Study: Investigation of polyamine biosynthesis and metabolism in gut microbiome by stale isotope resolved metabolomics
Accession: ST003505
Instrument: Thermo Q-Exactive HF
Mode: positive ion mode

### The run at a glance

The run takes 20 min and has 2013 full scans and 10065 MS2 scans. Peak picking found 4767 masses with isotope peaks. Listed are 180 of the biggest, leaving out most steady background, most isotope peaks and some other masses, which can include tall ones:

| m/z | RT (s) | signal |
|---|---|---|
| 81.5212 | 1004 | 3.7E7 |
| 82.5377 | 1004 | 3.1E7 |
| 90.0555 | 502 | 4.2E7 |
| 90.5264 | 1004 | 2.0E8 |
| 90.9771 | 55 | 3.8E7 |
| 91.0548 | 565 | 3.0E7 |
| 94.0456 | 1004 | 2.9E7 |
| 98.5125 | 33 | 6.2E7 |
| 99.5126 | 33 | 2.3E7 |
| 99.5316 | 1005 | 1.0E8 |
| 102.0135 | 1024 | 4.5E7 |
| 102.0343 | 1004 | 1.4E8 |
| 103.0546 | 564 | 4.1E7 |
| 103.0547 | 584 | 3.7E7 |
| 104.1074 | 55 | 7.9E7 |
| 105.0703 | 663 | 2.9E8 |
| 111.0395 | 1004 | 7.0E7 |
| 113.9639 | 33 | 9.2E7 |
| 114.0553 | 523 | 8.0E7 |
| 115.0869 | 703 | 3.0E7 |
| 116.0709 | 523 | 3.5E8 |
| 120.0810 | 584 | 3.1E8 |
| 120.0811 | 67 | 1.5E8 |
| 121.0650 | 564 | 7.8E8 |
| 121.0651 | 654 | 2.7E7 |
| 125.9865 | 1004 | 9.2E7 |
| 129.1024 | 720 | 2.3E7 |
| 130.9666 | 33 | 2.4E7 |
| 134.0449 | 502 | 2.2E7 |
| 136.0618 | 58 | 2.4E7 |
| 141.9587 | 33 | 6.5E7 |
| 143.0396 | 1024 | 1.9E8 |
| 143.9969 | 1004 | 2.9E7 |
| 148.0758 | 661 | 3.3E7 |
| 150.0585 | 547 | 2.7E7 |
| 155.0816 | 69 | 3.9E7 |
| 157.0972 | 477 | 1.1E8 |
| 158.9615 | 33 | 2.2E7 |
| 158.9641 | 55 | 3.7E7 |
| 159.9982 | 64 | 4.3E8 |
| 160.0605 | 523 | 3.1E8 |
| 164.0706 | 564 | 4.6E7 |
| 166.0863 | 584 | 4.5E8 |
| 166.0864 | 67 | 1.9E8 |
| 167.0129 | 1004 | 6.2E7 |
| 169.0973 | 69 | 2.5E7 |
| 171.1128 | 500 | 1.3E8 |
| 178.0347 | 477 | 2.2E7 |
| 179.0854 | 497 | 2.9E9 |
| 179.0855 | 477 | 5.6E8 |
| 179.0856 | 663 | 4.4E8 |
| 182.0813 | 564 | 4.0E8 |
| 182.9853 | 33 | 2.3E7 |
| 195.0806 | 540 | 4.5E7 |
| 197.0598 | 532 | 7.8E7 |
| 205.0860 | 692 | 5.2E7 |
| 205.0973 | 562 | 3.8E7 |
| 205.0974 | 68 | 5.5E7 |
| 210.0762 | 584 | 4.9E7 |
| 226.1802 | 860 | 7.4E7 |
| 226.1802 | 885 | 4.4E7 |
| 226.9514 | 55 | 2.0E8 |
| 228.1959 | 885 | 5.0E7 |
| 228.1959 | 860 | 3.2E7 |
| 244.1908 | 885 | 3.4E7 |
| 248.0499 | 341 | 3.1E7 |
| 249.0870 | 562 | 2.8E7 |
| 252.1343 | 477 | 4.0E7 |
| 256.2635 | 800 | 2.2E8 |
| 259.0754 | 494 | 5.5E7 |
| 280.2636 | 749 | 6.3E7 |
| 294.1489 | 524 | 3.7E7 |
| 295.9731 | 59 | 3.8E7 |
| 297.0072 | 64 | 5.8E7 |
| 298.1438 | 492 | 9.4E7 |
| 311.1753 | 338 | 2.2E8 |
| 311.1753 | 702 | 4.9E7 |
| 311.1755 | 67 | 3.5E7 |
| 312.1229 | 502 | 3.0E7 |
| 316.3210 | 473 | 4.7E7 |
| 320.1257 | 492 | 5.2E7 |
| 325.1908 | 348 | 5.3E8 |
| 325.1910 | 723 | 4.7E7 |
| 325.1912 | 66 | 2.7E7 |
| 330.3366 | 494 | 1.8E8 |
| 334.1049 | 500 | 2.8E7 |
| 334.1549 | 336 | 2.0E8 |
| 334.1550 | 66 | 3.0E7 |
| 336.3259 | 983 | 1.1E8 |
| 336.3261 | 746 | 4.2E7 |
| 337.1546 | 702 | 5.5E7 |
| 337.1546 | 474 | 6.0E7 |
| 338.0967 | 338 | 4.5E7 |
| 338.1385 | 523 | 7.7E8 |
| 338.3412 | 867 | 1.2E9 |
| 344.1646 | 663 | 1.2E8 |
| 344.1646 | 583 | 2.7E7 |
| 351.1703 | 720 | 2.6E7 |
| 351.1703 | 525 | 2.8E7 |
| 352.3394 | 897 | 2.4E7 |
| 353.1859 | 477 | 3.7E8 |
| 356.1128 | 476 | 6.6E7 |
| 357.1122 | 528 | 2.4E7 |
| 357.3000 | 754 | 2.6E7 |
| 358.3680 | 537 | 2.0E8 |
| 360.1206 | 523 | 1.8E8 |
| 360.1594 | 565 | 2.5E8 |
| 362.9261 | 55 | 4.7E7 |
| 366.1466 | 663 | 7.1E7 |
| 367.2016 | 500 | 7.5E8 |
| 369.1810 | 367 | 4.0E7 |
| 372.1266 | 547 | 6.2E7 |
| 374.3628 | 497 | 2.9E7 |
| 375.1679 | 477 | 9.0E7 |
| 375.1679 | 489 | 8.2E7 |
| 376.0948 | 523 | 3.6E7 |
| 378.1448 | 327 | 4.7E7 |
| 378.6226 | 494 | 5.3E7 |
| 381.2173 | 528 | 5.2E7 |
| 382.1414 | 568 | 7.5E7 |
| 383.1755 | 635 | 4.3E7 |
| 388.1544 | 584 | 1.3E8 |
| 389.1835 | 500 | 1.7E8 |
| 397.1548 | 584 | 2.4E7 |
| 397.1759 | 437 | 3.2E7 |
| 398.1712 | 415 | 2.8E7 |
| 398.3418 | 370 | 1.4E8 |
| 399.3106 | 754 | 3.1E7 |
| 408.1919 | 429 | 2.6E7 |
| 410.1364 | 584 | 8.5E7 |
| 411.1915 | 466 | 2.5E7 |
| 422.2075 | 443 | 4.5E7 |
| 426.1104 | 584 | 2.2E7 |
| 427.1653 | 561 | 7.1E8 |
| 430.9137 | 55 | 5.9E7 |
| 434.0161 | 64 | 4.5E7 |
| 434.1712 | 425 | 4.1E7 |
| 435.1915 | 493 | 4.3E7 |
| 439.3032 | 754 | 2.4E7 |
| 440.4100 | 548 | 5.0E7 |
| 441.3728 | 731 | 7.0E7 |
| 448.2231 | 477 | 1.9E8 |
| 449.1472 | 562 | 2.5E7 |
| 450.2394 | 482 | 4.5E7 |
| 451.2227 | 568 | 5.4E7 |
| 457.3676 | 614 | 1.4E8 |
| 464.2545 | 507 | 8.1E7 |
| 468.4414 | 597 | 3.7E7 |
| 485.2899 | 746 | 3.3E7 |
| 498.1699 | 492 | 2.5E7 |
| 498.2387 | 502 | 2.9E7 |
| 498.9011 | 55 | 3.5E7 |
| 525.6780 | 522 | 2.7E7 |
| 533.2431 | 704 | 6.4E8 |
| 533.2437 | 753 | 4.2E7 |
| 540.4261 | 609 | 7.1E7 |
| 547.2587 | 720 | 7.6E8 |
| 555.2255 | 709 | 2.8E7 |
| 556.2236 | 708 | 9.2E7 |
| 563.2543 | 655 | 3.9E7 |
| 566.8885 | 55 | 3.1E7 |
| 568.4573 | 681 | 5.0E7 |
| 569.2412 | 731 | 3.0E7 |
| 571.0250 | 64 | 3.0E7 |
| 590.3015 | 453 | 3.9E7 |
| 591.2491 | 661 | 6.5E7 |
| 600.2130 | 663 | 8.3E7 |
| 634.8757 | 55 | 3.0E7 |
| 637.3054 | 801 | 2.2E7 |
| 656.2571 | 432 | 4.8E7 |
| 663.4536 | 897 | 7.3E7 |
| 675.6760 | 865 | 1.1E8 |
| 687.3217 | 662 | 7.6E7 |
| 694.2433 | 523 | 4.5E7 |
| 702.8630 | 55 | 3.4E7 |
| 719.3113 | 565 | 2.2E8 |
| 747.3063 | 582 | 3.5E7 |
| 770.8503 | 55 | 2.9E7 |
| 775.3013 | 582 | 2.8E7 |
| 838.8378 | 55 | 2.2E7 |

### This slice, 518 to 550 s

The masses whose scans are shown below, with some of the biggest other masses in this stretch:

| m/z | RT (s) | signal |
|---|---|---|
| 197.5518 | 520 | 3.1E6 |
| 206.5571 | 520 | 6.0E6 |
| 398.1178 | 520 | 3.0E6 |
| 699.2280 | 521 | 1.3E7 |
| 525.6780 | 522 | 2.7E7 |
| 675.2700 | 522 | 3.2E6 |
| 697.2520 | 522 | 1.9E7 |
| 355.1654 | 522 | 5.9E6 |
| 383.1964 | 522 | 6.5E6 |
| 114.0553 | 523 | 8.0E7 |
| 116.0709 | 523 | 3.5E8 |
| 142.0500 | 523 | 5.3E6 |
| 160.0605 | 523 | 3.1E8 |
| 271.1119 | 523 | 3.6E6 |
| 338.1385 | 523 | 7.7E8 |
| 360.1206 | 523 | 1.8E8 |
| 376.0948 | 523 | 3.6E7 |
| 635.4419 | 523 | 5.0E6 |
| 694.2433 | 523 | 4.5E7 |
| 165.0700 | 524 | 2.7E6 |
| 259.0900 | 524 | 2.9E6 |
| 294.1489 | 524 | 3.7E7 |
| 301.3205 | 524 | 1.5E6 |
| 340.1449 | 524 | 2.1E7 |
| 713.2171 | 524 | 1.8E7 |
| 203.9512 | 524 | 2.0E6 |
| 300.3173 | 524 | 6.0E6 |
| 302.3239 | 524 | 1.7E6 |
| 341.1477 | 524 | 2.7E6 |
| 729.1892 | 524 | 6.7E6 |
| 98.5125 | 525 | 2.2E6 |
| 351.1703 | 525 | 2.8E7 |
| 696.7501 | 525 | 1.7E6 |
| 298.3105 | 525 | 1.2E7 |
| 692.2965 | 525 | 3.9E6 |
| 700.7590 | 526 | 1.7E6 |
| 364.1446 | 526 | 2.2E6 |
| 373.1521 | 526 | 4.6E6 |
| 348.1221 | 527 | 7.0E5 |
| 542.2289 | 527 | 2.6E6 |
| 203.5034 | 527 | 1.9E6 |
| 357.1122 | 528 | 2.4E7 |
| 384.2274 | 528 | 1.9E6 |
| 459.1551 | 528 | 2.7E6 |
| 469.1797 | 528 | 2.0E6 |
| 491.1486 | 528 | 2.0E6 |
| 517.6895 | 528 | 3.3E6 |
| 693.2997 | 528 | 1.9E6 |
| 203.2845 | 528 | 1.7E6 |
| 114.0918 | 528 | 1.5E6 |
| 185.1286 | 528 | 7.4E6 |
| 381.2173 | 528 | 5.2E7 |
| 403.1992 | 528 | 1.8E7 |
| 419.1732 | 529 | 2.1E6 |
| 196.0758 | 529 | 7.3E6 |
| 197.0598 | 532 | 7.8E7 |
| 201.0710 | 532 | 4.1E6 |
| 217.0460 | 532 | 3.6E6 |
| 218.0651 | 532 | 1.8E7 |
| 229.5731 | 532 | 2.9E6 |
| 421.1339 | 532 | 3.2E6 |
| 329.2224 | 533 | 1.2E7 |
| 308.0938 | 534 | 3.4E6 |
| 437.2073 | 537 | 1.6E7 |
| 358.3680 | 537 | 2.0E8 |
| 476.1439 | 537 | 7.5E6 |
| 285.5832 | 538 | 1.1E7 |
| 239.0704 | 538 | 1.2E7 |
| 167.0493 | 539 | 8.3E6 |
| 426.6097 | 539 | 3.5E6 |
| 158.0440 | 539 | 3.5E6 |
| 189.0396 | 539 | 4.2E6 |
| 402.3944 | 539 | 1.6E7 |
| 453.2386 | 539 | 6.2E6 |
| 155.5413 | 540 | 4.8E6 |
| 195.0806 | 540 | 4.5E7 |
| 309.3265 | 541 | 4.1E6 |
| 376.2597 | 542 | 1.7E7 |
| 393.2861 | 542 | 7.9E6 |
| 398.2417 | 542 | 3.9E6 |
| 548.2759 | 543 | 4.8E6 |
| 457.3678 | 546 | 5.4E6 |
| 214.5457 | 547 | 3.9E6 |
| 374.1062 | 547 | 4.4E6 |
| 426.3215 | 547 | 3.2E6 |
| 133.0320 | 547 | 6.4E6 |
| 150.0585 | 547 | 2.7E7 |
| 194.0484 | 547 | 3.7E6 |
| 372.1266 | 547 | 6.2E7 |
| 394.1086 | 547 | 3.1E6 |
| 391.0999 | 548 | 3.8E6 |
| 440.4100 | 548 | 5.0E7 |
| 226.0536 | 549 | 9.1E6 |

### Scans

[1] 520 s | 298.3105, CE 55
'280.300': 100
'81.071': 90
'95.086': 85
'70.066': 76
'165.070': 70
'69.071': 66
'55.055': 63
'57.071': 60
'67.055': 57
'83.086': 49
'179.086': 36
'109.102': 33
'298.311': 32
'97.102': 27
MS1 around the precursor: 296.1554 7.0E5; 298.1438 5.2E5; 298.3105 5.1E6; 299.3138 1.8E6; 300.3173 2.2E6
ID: Ion C19H40NO+, likely [M+H]+ of C19H39NO; structure open.

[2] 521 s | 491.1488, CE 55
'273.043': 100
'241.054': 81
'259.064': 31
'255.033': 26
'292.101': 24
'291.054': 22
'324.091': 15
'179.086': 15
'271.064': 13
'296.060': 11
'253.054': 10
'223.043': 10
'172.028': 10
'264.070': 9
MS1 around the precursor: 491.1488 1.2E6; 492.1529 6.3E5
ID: Ranked ion formulas (unconfirmed): C23H27N2O8S+, score 0.22.

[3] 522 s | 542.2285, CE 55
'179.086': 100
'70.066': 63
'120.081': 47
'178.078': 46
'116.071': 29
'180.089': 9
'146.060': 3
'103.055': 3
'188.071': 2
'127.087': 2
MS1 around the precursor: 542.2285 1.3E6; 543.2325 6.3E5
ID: Tentatively O=C(NC(Cc1ccccc1)C(=O)NCC(=O)N1CCCC1C(=O)O)OCC1c2ccccc2-c2ccccc21 or a related isomer (C31H31N3O6, [M+H]+).
Ranked candidates for C31H31N3O6 [M+H]+:
O=C(NC(Cc1ccccc1)C(=O)NCC(=O)N1CCCC1C(=O)O)OCC1c2ccccc2-c2ccccc21, p=0.21
O=C(CNC(=O)OCC1c2ccccc2-c2ccccc21)NC(Cc1ccccc1)C(=O)N1CCCC1C(=O)O, p=0.08
not listed, p=0.71

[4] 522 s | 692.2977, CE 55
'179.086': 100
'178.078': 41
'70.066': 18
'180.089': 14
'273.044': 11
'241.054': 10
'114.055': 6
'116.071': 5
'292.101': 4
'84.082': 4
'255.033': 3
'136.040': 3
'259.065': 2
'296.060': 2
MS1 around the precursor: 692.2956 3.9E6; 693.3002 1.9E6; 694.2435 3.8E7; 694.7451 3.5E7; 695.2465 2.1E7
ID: Ion C40H42N3O8+, likely [2M+NH4]+ of C20H19NO4; structure open. Class: Fluorenes. Another ion of the same compound would help confirm this.

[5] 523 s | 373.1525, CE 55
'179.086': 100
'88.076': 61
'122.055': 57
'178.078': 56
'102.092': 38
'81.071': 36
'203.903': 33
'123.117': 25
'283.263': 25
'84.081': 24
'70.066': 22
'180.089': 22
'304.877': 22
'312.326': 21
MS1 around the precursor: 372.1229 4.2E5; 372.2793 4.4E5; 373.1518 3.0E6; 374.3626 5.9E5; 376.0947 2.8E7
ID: Ion C21H22N2NaO3+, likely [M+Na]+ of C21H22N2O3; structure open. Another ion of the same compound would help confirm this.

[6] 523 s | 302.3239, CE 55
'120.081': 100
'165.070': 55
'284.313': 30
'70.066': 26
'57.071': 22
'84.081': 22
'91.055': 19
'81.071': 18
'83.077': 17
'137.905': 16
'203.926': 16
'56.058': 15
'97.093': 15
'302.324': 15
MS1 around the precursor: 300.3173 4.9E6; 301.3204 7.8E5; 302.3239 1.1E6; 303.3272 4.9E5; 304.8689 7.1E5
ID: Losses from the precursor: H2O to 284.313. Fragments with one fitting formula: 91.055 C7H7+, 84.081 C5H10N+, 81.071 C6H9+. Often a marker: 91.055 (benzyl or tropylium), 84.081 (lysine or pipecolate immonium); isomers are possible.

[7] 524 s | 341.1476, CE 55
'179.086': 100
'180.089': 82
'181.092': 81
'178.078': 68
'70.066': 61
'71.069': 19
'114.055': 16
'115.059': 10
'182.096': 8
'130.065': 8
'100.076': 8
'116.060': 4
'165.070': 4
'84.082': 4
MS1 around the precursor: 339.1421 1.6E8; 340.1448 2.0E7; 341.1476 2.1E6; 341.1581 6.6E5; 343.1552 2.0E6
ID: Fragments with one fitting formula: 130.065 C9H8N+, 114.055 C5H8NO2+, 100.076 C5H10NO+, 70.066 C4H8N+. Often a marker: 70.066 (proline immonium); isomers are possible.

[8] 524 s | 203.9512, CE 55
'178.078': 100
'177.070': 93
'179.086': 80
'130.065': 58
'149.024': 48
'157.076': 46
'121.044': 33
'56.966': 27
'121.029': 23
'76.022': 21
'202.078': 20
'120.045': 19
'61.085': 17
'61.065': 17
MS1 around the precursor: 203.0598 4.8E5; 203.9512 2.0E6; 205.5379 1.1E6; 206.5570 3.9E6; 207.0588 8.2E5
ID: Not annotated.

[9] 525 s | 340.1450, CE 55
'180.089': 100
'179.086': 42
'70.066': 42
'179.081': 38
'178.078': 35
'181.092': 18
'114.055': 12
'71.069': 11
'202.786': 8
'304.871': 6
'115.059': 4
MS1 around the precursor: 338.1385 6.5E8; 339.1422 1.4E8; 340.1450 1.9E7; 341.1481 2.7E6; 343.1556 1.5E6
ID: Fragments with one fitting formula: 114.055 C5H8NO2+, 70.066 C4H8N+. Often a marker: 70.066 (proline immonium); isomers are possible.

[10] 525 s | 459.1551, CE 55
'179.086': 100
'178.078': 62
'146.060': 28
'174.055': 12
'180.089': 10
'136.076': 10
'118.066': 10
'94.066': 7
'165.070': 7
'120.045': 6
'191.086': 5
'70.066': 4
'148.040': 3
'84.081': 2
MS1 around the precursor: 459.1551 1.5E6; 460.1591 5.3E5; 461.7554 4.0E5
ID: Composition C26H23N2O6+; not identified further.

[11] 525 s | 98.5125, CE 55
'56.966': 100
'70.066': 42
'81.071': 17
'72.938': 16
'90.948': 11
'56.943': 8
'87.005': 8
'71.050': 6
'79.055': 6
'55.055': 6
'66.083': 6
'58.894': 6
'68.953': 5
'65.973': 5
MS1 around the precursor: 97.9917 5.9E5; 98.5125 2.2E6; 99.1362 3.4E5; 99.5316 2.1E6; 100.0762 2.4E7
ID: Unknown.

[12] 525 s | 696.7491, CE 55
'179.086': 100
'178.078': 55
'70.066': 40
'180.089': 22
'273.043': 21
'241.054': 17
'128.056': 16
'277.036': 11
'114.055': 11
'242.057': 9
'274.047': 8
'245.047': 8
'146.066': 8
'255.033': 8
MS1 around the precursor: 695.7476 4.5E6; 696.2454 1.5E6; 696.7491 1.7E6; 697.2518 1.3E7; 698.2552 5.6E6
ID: Fragments with one fitting formula: 114.055 C5H8NO2+, 70.066 C4H8N+. Often a marker: 70.066 (proline immonium); isomers are possible. The spectrum may be mixed.

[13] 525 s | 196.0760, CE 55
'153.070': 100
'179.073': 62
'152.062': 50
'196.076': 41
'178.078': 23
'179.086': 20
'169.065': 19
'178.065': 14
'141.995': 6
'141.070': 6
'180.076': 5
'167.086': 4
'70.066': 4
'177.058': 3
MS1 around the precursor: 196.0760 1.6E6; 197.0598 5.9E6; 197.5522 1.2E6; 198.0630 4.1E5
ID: Ion C13H10NO+, likely [M+H]+ of C13H9NO; structure open.
Ranked candidates for C13H9NO [M+H]+:
N-fluoren-9-ylidenehydroxylamine, ON=C1c2ccccc2-c2ccccc21, p=0.13
4-phenylbenzonitrile oxide, [O-][N+]#Cc1ccc(-c2ccccc2)cc1, p=0.10
not listed, p=0.77

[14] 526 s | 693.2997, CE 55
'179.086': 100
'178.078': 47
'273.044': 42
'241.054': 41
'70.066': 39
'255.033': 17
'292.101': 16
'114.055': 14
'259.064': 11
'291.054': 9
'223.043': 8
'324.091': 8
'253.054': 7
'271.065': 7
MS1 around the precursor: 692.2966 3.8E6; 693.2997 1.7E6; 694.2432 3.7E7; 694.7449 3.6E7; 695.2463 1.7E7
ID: Ranked ion formulas (unconfirmed): C35H46N2NaO11+, score 0.15. Fragments with one fitting formula: 114.055 C5H8NO2+, 70.066 C4H8N+. Often a marker: 70.066 (proline immonium); isomers are possible.

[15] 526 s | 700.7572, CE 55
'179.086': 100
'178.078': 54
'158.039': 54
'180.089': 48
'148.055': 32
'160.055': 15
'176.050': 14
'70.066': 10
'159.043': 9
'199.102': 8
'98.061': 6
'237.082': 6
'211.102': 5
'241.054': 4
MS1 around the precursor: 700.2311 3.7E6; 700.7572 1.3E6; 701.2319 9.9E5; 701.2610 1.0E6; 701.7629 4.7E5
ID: Fragments with one fitting formula: 98.061 C5H8NO+, 70.066 C4H8N+. The spectrum may be mixed.

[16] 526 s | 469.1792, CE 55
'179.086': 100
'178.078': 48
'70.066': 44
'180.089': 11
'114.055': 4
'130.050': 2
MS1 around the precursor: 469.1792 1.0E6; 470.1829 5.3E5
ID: Composition C25H29N2O5S+; not identified further.

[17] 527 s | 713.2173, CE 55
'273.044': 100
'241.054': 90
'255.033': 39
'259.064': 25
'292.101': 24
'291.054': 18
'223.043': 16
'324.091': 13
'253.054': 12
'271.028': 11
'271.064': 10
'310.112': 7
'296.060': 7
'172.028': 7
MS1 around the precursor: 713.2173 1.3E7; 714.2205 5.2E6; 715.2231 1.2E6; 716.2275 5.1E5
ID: Ranked ion formulas (unconfirmed): C26H41N4O17S+, score 0.14.

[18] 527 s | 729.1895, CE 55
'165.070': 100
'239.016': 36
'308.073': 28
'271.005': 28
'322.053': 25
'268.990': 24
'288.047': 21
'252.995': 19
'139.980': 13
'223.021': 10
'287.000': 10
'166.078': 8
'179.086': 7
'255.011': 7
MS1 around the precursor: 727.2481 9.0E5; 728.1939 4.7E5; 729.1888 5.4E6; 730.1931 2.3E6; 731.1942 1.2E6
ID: No annotation.

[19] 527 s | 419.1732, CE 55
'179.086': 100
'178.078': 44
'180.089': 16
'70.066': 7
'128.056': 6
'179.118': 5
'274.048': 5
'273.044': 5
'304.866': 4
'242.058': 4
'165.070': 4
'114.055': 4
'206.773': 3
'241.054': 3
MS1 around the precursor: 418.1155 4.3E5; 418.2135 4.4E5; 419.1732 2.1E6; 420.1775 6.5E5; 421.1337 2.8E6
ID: Ion C23H28KN2O3+, likely [M+K]+ of C23H28N2O3; structure open. Class: Fluorenes. Another ion of the same compound would help confirm this.

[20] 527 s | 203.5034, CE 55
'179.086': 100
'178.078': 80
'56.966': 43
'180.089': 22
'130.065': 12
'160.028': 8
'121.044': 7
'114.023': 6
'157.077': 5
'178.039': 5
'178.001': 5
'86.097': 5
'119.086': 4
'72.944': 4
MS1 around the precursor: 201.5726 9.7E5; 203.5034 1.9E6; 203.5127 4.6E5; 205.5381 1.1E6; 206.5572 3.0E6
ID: No confident match or formula.

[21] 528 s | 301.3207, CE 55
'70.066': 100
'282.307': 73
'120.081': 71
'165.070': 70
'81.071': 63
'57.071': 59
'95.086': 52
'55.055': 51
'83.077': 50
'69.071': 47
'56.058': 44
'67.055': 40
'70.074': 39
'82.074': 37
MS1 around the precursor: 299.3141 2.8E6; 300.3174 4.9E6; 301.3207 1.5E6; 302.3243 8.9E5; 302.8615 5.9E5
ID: Fragments with one fitting formula: 95.086 C7H11+, 81.071 C6H9+, 70.066 C4H8N+, 69.071 C5H9+. Often a marker: 70.066 (proline immonium); isomers are possible.

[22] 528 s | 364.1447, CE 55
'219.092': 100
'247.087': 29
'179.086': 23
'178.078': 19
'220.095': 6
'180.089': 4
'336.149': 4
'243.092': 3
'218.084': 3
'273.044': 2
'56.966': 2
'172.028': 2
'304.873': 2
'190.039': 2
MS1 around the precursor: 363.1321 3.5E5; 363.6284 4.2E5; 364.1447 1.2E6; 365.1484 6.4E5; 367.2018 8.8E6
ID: Fragment formulas: 247.087 C16H11N2O+, 219.092 C15H11N2+, 179.086 C14H11+. Ion C24H18N3O+, likely [M+H]+ of C24H17N3O; structure open.

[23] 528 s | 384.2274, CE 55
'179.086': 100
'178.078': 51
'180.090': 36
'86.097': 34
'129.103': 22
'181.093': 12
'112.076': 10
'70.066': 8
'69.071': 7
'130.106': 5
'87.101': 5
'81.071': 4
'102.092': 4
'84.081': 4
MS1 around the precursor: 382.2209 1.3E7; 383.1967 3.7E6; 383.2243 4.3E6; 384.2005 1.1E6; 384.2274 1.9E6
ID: Fragments with one fitting formula: 129.103 C6H13N2O+, 112.076 C6H10NO+, 86.097 C5H12N+, 70.066 C4H8N+, 69.071 C5H9+. Often a marker: 86.097 (leucine or isoleucine immonium); isomers are possible.

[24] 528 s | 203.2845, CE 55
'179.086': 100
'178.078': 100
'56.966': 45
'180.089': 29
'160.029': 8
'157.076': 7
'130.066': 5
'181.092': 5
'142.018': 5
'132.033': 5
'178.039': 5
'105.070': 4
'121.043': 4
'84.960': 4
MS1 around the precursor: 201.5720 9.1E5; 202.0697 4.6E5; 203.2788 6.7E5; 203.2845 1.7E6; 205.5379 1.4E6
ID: Unknown.

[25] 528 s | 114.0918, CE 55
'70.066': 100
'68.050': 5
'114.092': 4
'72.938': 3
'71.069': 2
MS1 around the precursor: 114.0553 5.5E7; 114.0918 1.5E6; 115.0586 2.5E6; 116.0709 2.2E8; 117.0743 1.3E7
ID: Composition C6H12NO+; not identified further. May be an in-source fragment.

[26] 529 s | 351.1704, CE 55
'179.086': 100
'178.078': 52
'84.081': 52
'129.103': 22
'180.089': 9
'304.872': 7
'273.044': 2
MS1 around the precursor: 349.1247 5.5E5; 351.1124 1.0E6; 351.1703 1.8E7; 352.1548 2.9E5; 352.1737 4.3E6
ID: Elutes with scan 5, and together they fit one molecule, C21H22N2O3, as [M+Na]+ there and [M+H]+ here. So this ion is probably C21H23N2O3+.
Ranked candidates:
9H-fluoren-9-ylmethyl N-[(3S)-2-oxoazepan-3-yl]carbamate, O=C(NC1CCCCNC1=O)OCC1c2ccccc2-c2ccccc21 as [M+H]+, p=0.43
Fmoc-Lys-OH, NCCCCC(NC(=O)OCC1c2ccccc2-c2ccccc21)C(=O)O as [M+H-H2O]+, p=0.16
not listed, p=0.41

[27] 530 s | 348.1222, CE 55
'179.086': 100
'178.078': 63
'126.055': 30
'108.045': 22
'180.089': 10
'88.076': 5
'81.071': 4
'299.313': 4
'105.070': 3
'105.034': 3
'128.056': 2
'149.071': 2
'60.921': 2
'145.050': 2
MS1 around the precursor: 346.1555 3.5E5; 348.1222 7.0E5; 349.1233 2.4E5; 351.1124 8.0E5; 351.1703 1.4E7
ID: Fragments: 179.086 C14H11+, 126.055 C6H8NO2+, 108.045 C6H6NO+, 88.076 C4H10NO+, 81.071 C6H9+. Ion C19H19NNaO4+, likely [M+Na]+ of C19H19NO4; structure open.
Ranked candidates for C19H19NO4 [M+Na]+:
Fmoc-N-Me-Ala-OH, CC(C(=O)O)N(C)C(=O)OCC1c2ccccc2-c2ccccc21, p=0.19
Fmoc-Abu-OH, CCC(NC(=O)OCC1c2ccccc2-c2ccccc21)C(=O)O, p=0.10
3-(9H-fluoren-9-ylmethoxycarbonylamino)butanoic acid, CC(CC(=O)O)NC(=O)OCC1c2ccccc2-c2ccccc21, p=0.08
Fmoc-GABA-OH, O=C(O)CCCNC(=O)OCC1c2ccccc2-c2ccccc21, p=0.08
COC(=O)C(C)NC(=O)OCC1c2ccccc2-c2ccccc21, p=0.06
not listed, p=0.49

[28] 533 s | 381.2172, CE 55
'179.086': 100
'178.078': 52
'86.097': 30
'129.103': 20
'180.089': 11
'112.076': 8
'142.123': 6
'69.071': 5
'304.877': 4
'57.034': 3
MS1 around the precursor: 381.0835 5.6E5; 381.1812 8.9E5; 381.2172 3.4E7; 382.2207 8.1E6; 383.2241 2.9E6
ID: Appears at about the same time as scan 19, and together they fit one molecule, C23H28N2O3, as [M+K]+ there and [M+H]+ here. So this ion is probably C23H29N2O3+.
Ranked candidates for C23H28N2O3 [M+H]+:
CCC(=O)NCCCCCNC(=O)OCC1c2ccccc2-c2ccccc21 (in silico), p=0.21
not listed, p=0.79

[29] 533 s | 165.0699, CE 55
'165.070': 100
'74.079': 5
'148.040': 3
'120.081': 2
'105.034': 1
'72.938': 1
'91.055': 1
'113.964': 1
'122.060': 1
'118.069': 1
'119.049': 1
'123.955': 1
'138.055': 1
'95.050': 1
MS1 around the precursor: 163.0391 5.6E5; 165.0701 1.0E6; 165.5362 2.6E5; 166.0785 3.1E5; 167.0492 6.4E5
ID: Fragments with one fitting formula: 91.055 C7H7+. Often a marker: 91.055 (benzyl or tropylium); isomers are possible.

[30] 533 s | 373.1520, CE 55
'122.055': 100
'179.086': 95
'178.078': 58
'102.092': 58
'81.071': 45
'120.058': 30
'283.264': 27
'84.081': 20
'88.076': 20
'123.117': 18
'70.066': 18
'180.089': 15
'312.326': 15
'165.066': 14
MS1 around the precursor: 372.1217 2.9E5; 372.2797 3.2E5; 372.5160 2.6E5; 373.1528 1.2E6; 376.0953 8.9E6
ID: Ion C21H22N2NaO3+, likely [M+Na]+ of C21H22N2O3; structure open. Another ion of the same compound would help confirm this.

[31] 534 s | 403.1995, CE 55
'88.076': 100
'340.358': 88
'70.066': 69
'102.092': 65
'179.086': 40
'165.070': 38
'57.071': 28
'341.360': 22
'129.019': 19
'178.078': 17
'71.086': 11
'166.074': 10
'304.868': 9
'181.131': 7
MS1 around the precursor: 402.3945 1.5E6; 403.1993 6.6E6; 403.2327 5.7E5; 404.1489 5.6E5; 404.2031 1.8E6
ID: Comes out with scan 19, and together they fit one molecule, C23H28N2O3, as [M+K]+ there and [M+Na]+ here. That would make the ion C23H28N2NaO3+.

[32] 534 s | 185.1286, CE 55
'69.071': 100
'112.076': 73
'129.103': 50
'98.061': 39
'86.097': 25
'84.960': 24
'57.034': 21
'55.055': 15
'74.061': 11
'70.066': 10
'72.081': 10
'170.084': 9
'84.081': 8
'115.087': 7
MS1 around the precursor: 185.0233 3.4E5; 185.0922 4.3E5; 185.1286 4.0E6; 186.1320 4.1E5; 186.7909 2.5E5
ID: Fragments: 112.076 C6H10NO+, 69.071 C5H9+. Ion C9H17N2O2+, likely [M+H]+ of C9H16N2O2; structure open.

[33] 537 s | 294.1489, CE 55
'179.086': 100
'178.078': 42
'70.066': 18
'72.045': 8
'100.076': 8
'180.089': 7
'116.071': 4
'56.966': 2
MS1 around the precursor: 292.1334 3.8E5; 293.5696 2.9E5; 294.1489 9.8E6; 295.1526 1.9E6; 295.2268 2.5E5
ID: [M+H]+ of C19H19NO2; best candidate, uncertain: 9H-fluoren-9-ylmethyl pyrrolidine-2-carboxylate, O=C(OCC1c2ccccc2-c2ccccc21)C1CCCN1.
Ranked candidates for C19H19NO2 [M+H]+:
9H-fluoren-9-ylmethyl pyrrolidine-2-carboxylate, O=C(OCC1c2ccccc2-c2ccccc21)C1CCCN1, p=0.51
not listed, p=0.49

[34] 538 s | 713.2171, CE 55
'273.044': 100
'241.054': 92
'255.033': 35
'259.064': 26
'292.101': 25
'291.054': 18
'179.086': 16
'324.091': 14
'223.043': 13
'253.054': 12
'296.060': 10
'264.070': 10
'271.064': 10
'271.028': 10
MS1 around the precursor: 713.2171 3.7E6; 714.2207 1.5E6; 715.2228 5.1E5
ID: Ranked ion formulas (unconfirmed): C26H41N4O17S+, score 0.12.

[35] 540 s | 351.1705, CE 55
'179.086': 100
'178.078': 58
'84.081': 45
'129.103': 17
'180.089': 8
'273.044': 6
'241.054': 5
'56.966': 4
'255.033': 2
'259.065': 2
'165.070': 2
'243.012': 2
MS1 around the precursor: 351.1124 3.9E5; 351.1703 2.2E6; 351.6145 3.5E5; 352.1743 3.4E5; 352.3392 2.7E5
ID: This mass peaks at the same time as that of scan 5, and together they fit one molecule, C21H22N2O3, as [M+Na]+ there and [M+H]+ here. The ion is then C21H23N2O3+.
Ranked candidates:
9H-fluoren-9-ylmethyl N-[(3S)-2-oxoazepan-3-yl]carbamate, O=C(NC1CCCCNC1=O)OCC1c2ccccc2-c2ccccc21 as [M+H]+, p=0.43
Fmoc-Lys-OH, NCCCCC(NC(=O)OCC1c2ccccc2-c2ccccc21)C(=O)O as [M+H-H2O]+, p=0.16
not listed, p=0.41

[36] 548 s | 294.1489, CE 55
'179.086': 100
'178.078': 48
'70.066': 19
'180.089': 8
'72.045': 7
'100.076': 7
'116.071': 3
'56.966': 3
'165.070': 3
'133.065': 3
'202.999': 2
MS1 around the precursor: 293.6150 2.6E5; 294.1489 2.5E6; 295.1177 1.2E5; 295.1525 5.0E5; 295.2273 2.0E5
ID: [M+H]+ of C19H19NO2; best candidate, uncertain: 9H-fluoren-9-ylmethyl pyrrolidine-2-carboxylate, O=C(OCC1c2ccccc2-c2ccccc21)C1CCCN1.
Ranked candidates for C19H19NO2 [M+H]+:
9H-fluoren-9-ylmethyl pyrrolidine-2-carboxylate, O=C(OCC1c2ccccc2-c2ccccc21)C1CCCN1, p=0.51
not listed, p=0.49

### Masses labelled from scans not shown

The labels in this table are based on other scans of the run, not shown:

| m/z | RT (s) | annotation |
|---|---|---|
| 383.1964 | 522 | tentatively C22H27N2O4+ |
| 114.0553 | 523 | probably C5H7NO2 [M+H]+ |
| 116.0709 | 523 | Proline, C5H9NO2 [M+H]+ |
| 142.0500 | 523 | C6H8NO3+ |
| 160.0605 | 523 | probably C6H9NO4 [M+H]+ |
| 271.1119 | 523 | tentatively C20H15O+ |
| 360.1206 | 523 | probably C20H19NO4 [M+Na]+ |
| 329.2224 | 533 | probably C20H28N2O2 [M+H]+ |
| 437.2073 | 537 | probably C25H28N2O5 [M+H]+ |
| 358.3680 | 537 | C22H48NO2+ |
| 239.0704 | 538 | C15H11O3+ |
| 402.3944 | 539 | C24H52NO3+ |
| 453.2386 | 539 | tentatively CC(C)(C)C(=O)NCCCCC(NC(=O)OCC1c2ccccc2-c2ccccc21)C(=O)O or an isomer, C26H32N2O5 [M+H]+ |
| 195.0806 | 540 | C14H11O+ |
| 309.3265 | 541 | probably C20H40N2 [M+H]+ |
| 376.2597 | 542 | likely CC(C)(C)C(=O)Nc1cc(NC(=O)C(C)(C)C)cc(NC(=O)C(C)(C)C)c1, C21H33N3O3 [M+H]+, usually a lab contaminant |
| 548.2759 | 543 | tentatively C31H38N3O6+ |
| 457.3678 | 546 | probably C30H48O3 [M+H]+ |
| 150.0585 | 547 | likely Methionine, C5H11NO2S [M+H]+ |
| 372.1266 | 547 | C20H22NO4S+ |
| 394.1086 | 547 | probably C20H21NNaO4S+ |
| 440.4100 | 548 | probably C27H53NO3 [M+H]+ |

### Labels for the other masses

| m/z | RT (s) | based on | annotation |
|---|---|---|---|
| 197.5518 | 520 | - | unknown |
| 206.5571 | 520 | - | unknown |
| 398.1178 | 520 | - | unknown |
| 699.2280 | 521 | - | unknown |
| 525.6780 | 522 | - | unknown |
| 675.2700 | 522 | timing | probably [2M+H]+ of the molecule that gives 692.2965 (C20H19NO4) |
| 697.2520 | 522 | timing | probably [2M+Na]+ of the molecule that gives 692.2965 (C20H19NO4) |
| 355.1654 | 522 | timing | probably [M+NH4]+ of the molecule that gives 360.1206 (C20H19NO4) |
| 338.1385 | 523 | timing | probably [M+H]+ of the molecule that gives 360.1206 (C20H19NO4) |
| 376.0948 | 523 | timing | probably [M+K]+ of the molecule that gives 360.1206 (C20H19NO4) |
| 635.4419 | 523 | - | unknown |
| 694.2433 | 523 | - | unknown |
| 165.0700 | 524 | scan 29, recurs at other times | unknown (perhaps background, or a peak's tail) |
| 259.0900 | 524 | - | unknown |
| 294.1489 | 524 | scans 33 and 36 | tentatively 9H-fluoren-9-ylmethyl pyrrolidine-2-carboxylate, C19H19NO2 [M+H]+ |
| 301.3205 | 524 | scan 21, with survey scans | probably an isotope peak of 300.3173 |
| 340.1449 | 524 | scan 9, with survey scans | probably an isotope peak of 338.1385 |
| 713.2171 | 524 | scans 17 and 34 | unknown |
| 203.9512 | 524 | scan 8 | unknown |
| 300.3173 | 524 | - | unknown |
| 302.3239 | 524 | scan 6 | unknown |
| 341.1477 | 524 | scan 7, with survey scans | probably an isotope peak of 338.1385 |
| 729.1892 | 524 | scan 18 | unknown |
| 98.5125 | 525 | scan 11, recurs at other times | unknown (perhaps background, or a peak's tail) |
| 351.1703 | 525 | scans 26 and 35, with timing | probably [M+H]+ of the molecule that gives 373.1521 (C21H22N2O3) |
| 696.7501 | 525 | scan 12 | unknown |
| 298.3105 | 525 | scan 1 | probably C19H39NO [M+H]+ |
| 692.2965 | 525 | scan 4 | probably C20H19NO4 [2M+NH4]+ |
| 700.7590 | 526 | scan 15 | unknown |
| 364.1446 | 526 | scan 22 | probably C24H17N3O [M+H]+ |
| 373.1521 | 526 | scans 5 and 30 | probably C21H22N2O3 [M+Na]+ |
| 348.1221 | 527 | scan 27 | probably C19H19NO4 [M+Na]+ |
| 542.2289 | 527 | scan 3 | tentatively O=C(NC(Cc1ccccc1)C(=O)NCC(=O)N1CCCC1C(=O)O)OCC1c2ccccc2-c2ccccc21 or an isomer, C31H31N3O6 [M+H]+ |
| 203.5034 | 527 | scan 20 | unknown |
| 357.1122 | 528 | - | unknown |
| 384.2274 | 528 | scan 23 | unknown |
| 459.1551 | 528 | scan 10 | C26H23N2O6+ |
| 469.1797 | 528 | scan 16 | C25H29N2O5S+ |
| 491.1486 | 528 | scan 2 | unknown |
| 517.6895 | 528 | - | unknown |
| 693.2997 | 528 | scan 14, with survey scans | probably an isotope peak of 692.2965 |
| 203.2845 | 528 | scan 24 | unknown |
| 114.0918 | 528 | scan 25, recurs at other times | C6H12NO+ (perhaps background, or a peak's tail) |
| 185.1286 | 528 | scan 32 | probably C9H16N2O2 [M+H]+ |
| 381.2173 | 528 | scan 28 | probably C23H28N2O3 [M+H]+ |
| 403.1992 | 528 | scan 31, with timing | probably [M+Na]+ of the molecule that gives 381.2173 (C23H28N2O3) |
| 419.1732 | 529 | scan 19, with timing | probably [M+K]+ of the molecule that gives 381.2173 (C23H28N2O3) |
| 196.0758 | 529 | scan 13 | probably C13H9NO [M+H]+ |
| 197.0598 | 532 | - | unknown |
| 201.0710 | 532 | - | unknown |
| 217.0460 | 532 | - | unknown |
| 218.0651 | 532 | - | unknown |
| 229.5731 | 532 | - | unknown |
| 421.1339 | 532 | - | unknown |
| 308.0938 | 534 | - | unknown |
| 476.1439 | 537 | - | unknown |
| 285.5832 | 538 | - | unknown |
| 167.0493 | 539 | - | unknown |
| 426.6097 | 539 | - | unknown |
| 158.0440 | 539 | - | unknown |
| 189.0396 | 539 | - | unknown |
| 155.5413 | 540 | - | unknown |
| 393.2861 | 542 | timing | probably [M+NH4]+ of the molecule that gives 376.2597 (C21H33N3O3), usually a lab contaminant |
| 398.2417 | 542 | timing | probably [M+Na]+ of the molecule that gives 376.2597 (C21H33N3O3), usually a lab contaminant |
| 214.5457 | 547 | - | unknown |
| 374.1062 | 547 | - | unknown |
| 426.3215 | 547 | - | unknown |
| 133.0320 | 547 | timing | probably [M+H-NH3]+ of the molecule that gives 150.0585 (likely Methionine) |
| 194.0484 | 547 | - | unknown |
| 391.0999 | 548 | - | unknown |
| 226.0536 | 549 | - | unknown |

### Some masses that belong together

- At 523 s, 4 masses probably come from one molecule, C20H19NO4: 360.1206 [M+Na]+, 338.1385 [M+H]+, 355.1654 [M+NH4]+ and 376.0948 [M+K]+.
- At 525 s, 3 masses probably come from one molecule, C20H19NO4: 692.2965 [2M+NH4]+, 675.2700 [2M+H]+ and 697.2520 [2M+Na]+.
- At 526 s, 2 masses probably come from one molecule, C21H22N2O3: 373.1521 [M+Na]+ and 351.1703 [M+H]+.
- At 528 s, 3 masses probably come from one molecule, C23H28N2O3: 381.2173 [M+H]+, 403.1992 [M+Na]+ and 419.1732 [M+K]+.
- At 542 s, 3 masses probably come from one molecule, likely CC(C)(C)C(=O)Nc1cc(NC(=O)C(C)(C)C)cc(NC(=O)C(C)(C)C)c1 (C21H33N3O3), usually a lab contaminant: 376.2597 [M+H]+, 398.2417 [M+Na]+ and 393.2861 [M+NH4]+.
- At 547 s, 2 masses probably come from one molecule, likely Methionine (C5H11NO2S): 150.0585 [M+H]+ and 133.0320 [M+H-NH3]+.